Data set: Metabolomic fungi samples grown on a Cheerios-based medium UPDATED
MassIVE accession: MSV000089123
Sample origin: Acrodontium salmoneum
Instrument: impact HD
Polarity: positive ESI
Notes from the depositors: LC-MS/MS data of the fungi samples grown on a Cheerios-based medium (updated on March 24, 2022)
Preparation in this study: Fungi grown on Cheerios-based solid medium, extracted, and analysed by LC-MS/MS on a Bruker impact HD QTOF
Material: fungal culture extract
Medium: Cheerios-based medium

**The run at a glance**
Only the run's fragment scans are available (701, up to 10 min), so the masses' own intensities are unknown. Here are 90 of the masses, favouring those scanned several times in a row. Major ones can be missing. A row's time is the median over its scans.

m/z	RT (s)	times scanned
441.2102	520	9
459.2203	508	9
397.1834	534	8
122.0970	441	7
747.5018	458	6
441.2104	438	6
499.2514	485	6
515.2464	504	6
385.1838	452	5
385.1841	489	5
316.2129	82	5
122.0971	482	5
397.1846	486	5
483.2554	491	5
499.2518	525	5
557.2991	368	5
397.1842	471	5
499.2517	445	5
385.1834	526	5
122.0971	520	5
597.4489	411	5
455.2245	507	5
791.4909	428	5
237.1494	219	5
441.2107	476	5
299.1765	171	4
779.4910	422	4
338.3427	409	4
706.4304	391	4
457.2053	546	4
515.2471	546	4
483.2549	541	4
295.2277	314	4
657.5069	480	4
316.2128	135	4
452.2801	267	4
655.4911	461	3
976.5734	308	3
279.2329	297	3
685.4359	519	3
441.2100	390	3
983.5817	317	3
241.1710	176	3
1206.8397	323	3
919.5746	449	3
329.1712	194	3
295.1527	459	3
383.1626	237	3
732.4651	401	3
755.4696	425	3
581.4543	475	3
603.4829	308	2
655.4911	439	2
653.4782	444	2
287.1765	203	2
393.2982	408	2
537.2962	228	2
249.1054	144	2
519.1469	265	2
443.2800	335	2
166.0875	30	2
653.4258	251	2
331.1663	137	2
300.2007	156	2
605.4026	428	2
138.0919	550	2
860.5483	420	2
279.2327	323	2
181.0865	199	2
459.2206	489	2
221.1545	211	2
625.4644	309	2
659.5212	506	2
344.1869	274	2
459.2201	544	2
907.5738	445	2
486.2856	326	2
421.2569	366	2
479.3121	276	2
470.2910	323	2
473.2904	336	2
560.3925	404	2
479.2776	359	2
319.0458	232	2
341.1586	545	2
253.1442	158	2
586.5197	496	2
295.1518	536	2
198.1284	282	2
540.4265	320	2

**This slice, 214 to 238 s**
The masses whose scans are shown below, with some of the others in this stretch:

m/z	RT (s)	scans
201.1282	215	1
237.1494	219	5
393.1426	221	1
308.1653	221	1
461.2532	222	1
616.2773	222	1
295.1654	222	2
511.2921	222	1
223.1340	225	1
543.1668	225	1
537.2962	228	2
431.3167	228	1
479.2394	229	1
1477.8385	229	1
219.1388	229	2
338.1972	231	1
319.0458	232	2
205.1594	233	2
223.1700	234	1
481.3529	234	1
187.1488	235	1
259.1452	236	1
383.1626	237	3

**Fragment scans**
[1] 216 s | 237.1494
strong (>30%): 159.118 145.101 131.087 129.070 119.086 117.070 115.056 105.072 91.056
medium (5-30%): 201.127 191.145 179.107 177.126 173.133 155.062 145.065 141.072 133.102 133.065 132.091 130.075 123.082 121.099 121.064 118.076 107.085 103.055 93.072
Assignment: Composition C14H21O3+; not identified further. Estimated probability 1.00.
Peak formulas, by exact mass: 91.056 C7H7+ loss of C7H14O3 | 103.055 C8H7+ loss of C6H14O3 | 107.085 C8H11+ loss of C6H10O3 | 117.070 C9H9+ loss of C5H12O3 | 119.086 C9H11+ loss of C5H10O3 | 121.064 C8H9O+ loss of C6H12O2 | 129.070 C10H9+ | 131.087 C10H11+ loss of C4H10O3 | 133.065 C9H9O+ loss of C5H12O2 | 133.102 C10H13+ loss of C4H8O3 | 145.101 C11H13+ loss of C3H8O3 | 159.118 C12H15+ loss of C2H6O3 | 173.133 C13H17+ loss of CH2O2 + H2O | 179.107 C11H15O2+ loss of C3H6O | 191.145 C13H19O+ loss of CH2O2 | 201.127 C14H17O+ loss of 2 H2O

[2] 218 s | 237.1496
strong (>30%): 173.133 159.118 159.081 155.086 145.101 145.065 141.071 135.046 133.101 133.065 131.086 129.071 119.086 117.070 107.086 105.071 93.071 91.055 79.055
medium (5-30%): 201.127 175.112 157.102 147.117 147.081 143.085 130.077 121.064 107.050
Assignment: Composition C14H21O3+; not identified further. Estimated probability 1.00.
Peak formulas, by exact mass: 79.055 C6H7+ loss of C8H14O3 | 91.055 C7H7+ loss of C7H14O3 | 93.071 C7H9+ loss of C7H12O3 | 105.071 C8H9+ loss of C6H12O3 | 107.050 C7H7O+ loss of C7H14O2 | 107.086 C8H11+ loss of C6H10O3 | 117.070 C9H9+ loss of C5H12O3 | 119.086 C9H11+ loss of C5H10O3 | 121.064 C8H9O+ loss of C6H12O2 | 129.071 C10H9+ | 131.086 C10H11+ loss of C4H10O3 | 133.065 C9H9O+ loss of C5H12O2 | 133.101 C10H13+ loss of C4H8O3 | 141.071 C11H9+ | 143.085 C11H11+ | 145.101 C11H13+ loss of C3H8O3 | 147.081 C10H11O+ loss of C4H10O2 | 147.117 C11H15+ loss of C3H6O3 | 155.086 C12H11+ | 157.102 C12H13+ | 159.081 C11H11O+ | 159.118 C12H15+ loss of C2H6O3 | 173.133 C13H17+ loss of CH2O2 + H2O | 175.112 C12H15O+ loss of C2H6O2

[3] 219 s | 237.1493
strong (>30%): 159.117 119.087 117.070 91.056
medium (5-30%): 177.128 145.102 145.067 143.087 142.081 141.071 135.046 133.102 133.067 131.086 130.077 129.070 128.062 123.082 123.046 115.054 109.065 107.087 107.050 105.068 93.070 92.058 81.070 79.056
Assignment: Composition C14H21O3+; not identified further. Estimated probability 1.00.
Peak formulas, by exact mass: 81.070 C6H9+ loss of C8H12O3 | 93.070 C7H9+ loss of C7H12O3 | 107.050 C7H7O+ loss of C7H14O2 | 107.087 C8H11+ loss of C6H10O3 | 109.065 C7H9O+ loss of C7H12O2 | 117.070 C9H9+ loss of C5H12O3 | 119.087 C9H11+ loss of C5H10O3 | 128.062 C10H8+• | 129.070 C10H9+ | 131.086 C10H11+ loss of C4H10O3 | 133.102 C10H13+ loss of C4H8O3 | 141.071 C11H9+ | 143.087 C11H11+ | 145.102 C11H13+ loss of C3H8O3 | 159.117 C12H15+ loss of C2H6O3 | 177.128 C12H17O+ loss of C2H4O2

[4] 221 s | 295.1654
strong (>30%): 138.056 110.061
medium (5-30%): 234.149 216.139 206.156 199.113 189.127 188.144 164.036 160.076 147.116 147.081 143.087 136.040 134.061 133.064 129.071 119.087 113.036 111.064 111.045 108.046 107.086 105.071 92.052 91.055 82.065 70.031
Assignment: By mass alone: 143.087 C11H11+, 138.056 C7H8NO2+, 129.071 C10H9+, 119.087 C9H11+, 111.045 C6H7O2+, 110.061 C6H8NO+, 107.086 C8H11+, 105.071 C8H9+, 91.055 C7H7+, 82.065 C5H8N+. Candidate ion formulas, none certain: C15H23N2O4+, score 0.17. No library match.

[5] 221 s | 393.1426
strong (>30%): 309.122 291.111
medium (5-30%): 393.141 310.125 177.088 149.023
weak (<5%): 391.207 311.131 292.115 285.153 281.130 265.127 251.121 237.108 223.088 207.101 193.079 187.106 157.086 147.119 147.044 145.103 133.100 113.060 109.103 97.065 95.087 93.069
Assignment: Candidate ion formulas, none certain: C20H20F3N2O3+, score 0.23. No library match.

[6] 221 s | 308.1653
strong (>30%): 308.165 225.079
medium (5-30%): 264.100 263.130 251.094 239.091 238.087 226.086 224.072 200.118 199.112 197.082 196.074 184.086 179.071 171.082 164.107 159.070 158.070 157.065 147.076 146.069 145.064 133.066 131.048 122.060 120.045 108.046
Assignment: Ion formula probably C20H22NO2+. Estimated probability 0.83.
Peak formulas, by exact mass: 108.046 C6H6NO+ | 120.045 C7H6NO+ loss of C13H16O | 122.060 C7H8NO+ loss of C13H14O | 133.066 C9H9O+ loss of C11H13NO | 157.065 C11H9O+ loss of C9H13NO | 164.107 C10H14NO+ loss of C10H8O | 171.082 C12H11O+ loss of C8H11NO | 199.112 C14H15O+ loss of C6H7NO | 224.072 C14H10NO2+ loss of C6H12 | 225.079 C14H11NO2+• | 238.087 C15H12NO2+ loss of C5H10 | 308.165 C20H22NO2+ (precursor)

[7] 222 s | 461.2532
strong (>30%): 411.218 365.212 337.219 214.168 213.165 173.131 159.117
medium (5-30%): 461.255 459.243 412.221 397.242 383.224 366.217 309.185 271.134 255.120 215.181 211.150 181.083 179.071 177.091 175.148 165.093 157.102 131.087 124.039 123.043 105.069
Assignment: By mass alone: 159.117 C12H15+, 157.102 C12H13+, 131.087 C10H11+. Formula: undetermined. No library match.

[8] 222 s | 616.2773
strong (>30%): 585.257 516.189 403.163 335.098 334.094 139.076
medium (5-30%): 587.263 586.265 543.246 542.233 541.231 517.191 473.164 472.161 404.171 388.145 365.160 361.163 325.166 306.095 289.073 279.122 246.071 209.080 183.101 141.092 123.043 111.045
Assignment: Ion formula probably C32H42NO11+. Estimated probability 0.53.
Peak formulas, by exact mass: 111.045 C6H7O2+ | 139.076 C8H11O2+ | 141.092 C8H13O2+ | 289.073 C15H13O6+ | 325.166 C17H25O6+ | 334.094 C16H16NO7+ | 365.160 C19H25O7+ | 403.163 C18H27O10+ | 404.171 C21H26NO7+ | 472.161 C24H26NO9+ loss of C8H16O2 | 516.189 C26H30NO10+ loss of C6H12O | 541.231 C29H35NO9+• | 585.257 C31H39NO10+• | 586.265 C31H40NO10+ loss of CH2O

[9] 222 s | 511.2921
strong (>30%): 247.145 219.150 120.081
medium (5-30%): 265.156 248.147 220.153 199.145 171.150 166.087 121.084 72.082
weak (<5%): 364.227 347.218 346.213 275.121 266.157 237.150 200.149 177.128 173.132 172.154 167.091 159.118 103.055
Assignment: C28H39N4O5+; most likely C28H38N4O5 as [M+H]+. No structure assigned. Estimated probability 0.97.
Structure candidates for C28H38N4O5 [M+H]+, most likely first: CC(C)C(N)C(=O)NC(Cc1ccccc1)C(=O)NC(Cc1ccccc1)C(=O)NC(C(=O)O)C(C)C (in silico) 20% | Bilaid A, CC(C)C(NC(=O)C(N)Cc1ccccc1)C(=O)NC(C(=O)NC(Cc1ccccc1)C(=O)O)C(C)C 5% | none of these 75%
Peak formulas, by exact mass: 72.082 C4H10N+ | 120.081 C8H10N+ | 166.087 C9H12NO2+ | 171.150 C9H19N2O+ | 199.145 C10H19N2O2+ | 219.150 C13H19N2O+ | 247.145 C14H19N2O2+ | 265.156 C14H21N2O3+

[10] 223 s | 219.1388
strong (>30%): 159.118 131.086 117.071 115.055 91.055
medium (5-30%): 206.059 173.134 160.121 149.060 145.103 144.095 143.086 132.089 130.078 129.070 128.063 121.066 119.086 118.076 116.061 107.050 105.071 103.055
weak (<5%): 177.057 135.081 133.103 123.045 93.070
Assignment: Composition C14H19O2+; not identified further. This ion alone may not settle the call. Estimated probability 0.98.
Peak formulas, by exact mass: 91.055 C7H7+ loss of C7H12O2 | 93.070 C7H9+ loss of C7H10O2 | 103.055 C8H7+ loss of C6H12O2 | 105.071 C8H9+ loss of C6H10O2 | 107.050 C7H7O+ loss of C7H12O | 115.055 C9H7+ loss of C5H12O2 | 117.071 C9H9+ loss of C5H10O2 | 119.086 C9H11+ loss of C5H8O2 | 121.066 C8H9O+ loss of C6H10O | 129.070 C10H9+ loss of C4H10O2 | 130.078 C10H10+• | 131.086 C10H11+ loss of C4H8O2 | 135.081 C9H11O+ loss of C5H8O | 143.086 C11H11+ loss of C3H8O2 | 144.095 C11H12+• | 145.103 C11H13+ loss of C3H6O2 | 149.060 C9H9O2+ loss of C5H10 | 159.118 C12H15+ loss of C2H4O2 | 173.134 C13H17+ loss of CH2O2

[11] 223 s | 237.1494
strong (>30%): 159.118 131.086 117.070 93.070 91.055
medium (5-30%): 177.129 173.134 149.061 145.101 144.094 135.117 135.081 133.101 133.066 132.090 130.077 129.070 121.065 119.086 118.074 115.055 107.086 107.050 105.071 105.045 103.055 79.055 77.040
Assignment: Composition C14H21O3+; not identified further. Estimated probability 1.00.
Peak formulas, by exact mass: 79.055 C6H7+ loss of C8H14O3 | 91.055 C7H7+ loss of C7H14O3 | 93.070 C7H9+ loss of C7H12O3 | 103.055 C8H7+ loss of C6H14O3 | 105.071 C8H9+ loss of C6H12O3 | 107.050 C7H7O+ loss of C7H14O2 | 107.086 C8H11+ loss of C6H10O3 | 115.055 C9H7+ | 117.070 C9H9+ loss of C5H12O3 | 119.086 C9H11+ loss of C5H10O3 | 121.065 C8H9O+ loss of C6H12O2 | 129.070 C10H9+ | 131.086 C10H11+ loss of C4H10O3 | 133.066 C9H9O+ loss of C5H12O2 | 133.101 C10H13+ loss of C4H8O3 | 135.081 C9H11O+ loss of C5H10O2 | 135.117 C10H15+ loss of C4H6O3 | 145.101 C11H13+ loss of C3H8O3 | 149.061 C9H9O2+ loss of C5H12O | 159.118 C12H15+ loss of C2H6O3 | 173.134 C13H17+ loss of CH2O2 + H2O | 177.129 C12H17O+ loss of C2H4O2

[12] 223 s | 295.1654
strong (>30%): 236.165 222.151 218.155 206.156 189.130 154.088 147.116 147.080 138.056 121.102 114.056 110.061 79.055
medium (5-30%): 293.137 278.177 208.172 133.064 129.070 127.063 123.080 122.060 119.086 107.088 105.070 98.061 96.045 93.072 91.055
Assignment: By mass alone: 129.070 C10H9+, 121.102 C9H13+, 119.086 C9H11+, 114.056 C5H8NO2+, 110.061 C6H8NO+, 105.070 C8H9+, 96.045 C5H6NO+, 91.055 C7H7+, 79.055 C6H7+. Commonly read as 91.055 (benzyl or tropylium), though other structures fit. Candidate ion formulas, none certain: C15H23N2O4+, score 0.12. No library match.

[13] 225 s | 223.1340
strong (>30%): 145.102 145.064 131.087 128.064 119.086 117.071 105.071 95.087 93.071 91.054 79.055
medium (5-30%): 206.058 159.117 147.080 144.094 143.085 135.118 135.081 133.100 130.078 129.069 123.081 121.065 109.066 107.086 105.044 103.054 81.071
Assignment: Composition C13H19O3+; not identified further. Estimated probability 0.99.
Peak formulas, by exact mass: 79.055 C6H7+ loss of C7H12O3 | 81.071 C6H9+ loss of C7H10O3 | 91.054 C7H7+ loss of C6H12O3 | 93.071 C7H9+ loss of C6H10O3 | 95.087 C7H11+ loss of C6H8O3 | 103.054 C8H7+ loss of C5H12O3 | 105.071 C8H9+ loss of C5H10O3 | 107.086 C8H11+ loss of C5H8O3 | 117.071 C9H9+ loss of C4H10O3 | 119.086 C9H11+ loss of C4H8O3 | 121.065 C8H9O+ loss of C5H10O2 | 130.078 C10H10+• | 131.087 C10H11+ loss of C3H8O3 | 135.081 C9H11O+ loss of C4H8O2 | 135.118 C10H15+ loss of C3H4O3 | 144.094 C11H12+• | 145.102 C11H13+ loss of C2H6O3 | 147.080 C10H11O+ loss of C3H8O2 | 159.117 C12H15+ loss of CH2O2 + H2O

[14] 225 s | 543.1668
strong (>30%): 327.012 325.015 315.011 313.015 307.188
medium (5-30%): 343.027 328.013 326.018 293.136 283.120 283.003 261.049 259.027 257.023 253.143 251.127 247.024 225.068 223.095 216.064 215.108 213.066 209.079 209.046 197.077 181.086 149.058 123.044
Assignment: Formula: undetermined. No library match.

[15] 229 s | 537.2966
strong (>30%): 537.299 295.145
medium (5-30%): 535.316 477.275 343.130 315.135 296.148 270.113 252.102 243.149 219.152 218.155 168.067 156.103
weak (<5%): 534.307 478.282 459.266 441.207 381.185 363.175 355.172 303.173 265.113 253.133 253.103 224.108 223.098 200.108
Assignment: Mass differences fit C2H4O2 to 477.275. By mass alone: 168.067 C8H10NO3+. Formula: undetermined. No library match.

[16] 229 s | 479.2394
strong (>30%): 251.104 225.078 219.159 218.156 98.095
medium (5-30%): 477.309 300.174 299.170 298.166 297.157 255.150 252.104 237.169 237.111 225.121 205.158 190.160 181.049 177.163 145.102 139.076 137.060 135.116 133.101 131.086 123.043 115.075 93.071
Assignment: By mass alone: 145.102 C11H13+, 139.076 C8H11O2+, 131.086 C10H11+, 93.071 C7H9+. Formula: undetermined. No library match.

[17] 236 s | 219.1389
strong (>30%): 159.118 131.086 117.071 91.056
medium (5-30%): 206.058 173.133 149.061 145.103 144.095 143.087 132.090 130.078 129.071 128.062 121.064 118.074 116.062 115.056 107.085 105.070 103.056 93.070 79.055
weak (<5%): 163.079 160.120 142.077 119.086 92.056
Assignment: Composition C14H19O2+; not identified further. This ion alone may not settle the call. Estimated probability 0.98.
Peak formulas, by exact mass: 79.055 C6H7+ loss of C8H12O2 | 93.070 C7H9+ loss of C7H10O2 | 105.070 C8H9+ loss of C6H10O2 | 107.085 C8H11+ loss of C6H8O2 | 115.056 C9H7+ loss of C5H12O2 | 117.071 C9H9+ loss of C5H10O2 | 119.086 C9H11+ loss of C5H8O2 | 129.071 C10H9+ loss of C4H10O2 | 130.078 C10H10+• | 131.086 C10H11+ loss of C4H8O2 | 143.087 C11H11+ loss of C3H8O2 | 145.103 C11H13+ loss of C3H6O2 | 149.061 C9H9O2+ loss of C5H10 | 159.118 C12H15+ loss of C2H4O2 | 173.133 C13H17+ loss of CH2O2

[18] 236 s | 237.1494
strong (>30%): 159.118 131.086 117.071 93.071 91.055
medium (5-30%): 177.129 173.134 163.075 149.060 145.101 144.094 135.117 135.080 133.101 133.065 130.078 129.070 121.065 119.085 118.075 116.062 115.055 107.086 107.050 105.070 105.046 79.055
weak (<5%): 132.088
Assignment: Composition C14H21O3+; not identified further. Estimated probability 1.00.
Peak formulas, by exact mass: 79.055 C6H7+ loss of C8H14O3 | 91.055 C7H7+ loss of C7H14O3 | 93.071 C7H9+ loss of C7H12O3 | 105.070 C8H9+ loss of C6H12O3 | 107.050 C7H7O+ loss of C7H14O2 | 107.086 C8H11+ loss of C6H10O3 | 115.055 C9H7+ | 117.071 C9H9+ loss of C5H12O3 | 121.065 C8H9O+ loss of C6H12O2 | 129.070 C10H9+ | 131.086 C10H11+ loss of C4H10O3 | 133.065 C9H9O+ loss of C5H12O2 | 133.101 C10H13+ loss of C4H8O3 | 135.080 C9H11O+ loss of C5H10O2 | 135.117 C10H15+ loss of C4H6O3 | 149.060 C9H9O2+ loss of C5H12O | 159.118 C12H15+ loss of C2H6O3 | 163.075 C10H11O2+ loss of C4H10O | 173.134 C13H17+ loss of CH2O2 + H2O | 177.129 C12H17O+ loss of C2H4O2

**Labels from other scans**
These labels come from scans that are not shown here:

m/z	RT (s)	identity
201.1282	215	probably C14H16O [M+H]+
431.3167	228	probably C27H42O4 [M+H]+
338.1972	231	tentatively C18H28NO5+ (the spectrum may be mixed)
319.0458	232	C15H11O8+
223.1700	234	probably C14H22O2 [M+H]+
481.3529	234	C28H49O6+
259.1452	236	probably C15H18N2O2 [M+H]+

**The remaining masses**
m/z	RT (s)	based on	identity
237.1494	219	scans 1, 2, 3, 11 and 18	C14H21O3+
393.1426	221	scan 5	no label
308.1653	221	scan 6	tentatively C20H22NO2+
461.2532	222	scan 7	no label
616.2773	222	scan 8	tentatively C32H42NO11+
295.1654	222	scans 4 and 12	no label
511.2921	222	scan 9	probably C28H38N4O5 [M+H]+
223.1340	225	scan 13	C13H19O3+
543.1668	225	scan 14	no label
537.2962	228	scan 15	no label
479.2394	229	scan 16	no label
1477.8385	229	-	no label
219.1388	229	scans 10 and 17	probably C14H19O2+
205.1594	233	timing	probably [M+H-H2O]+ of the molecule that gives 223.1700 (C14H22O2)
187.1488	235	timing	probably [M+H-2H2O]+ of the molecule that gives 223.1700 (C14H22O2)
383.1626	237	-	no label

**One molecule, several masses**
- At 234 s, 3 masses probably come from one molecule, C14H22O2: 223.1700 [M+H]+, 205.1594 [M+H-H2O]+ and 187.1488 [M+H-2H2O]+.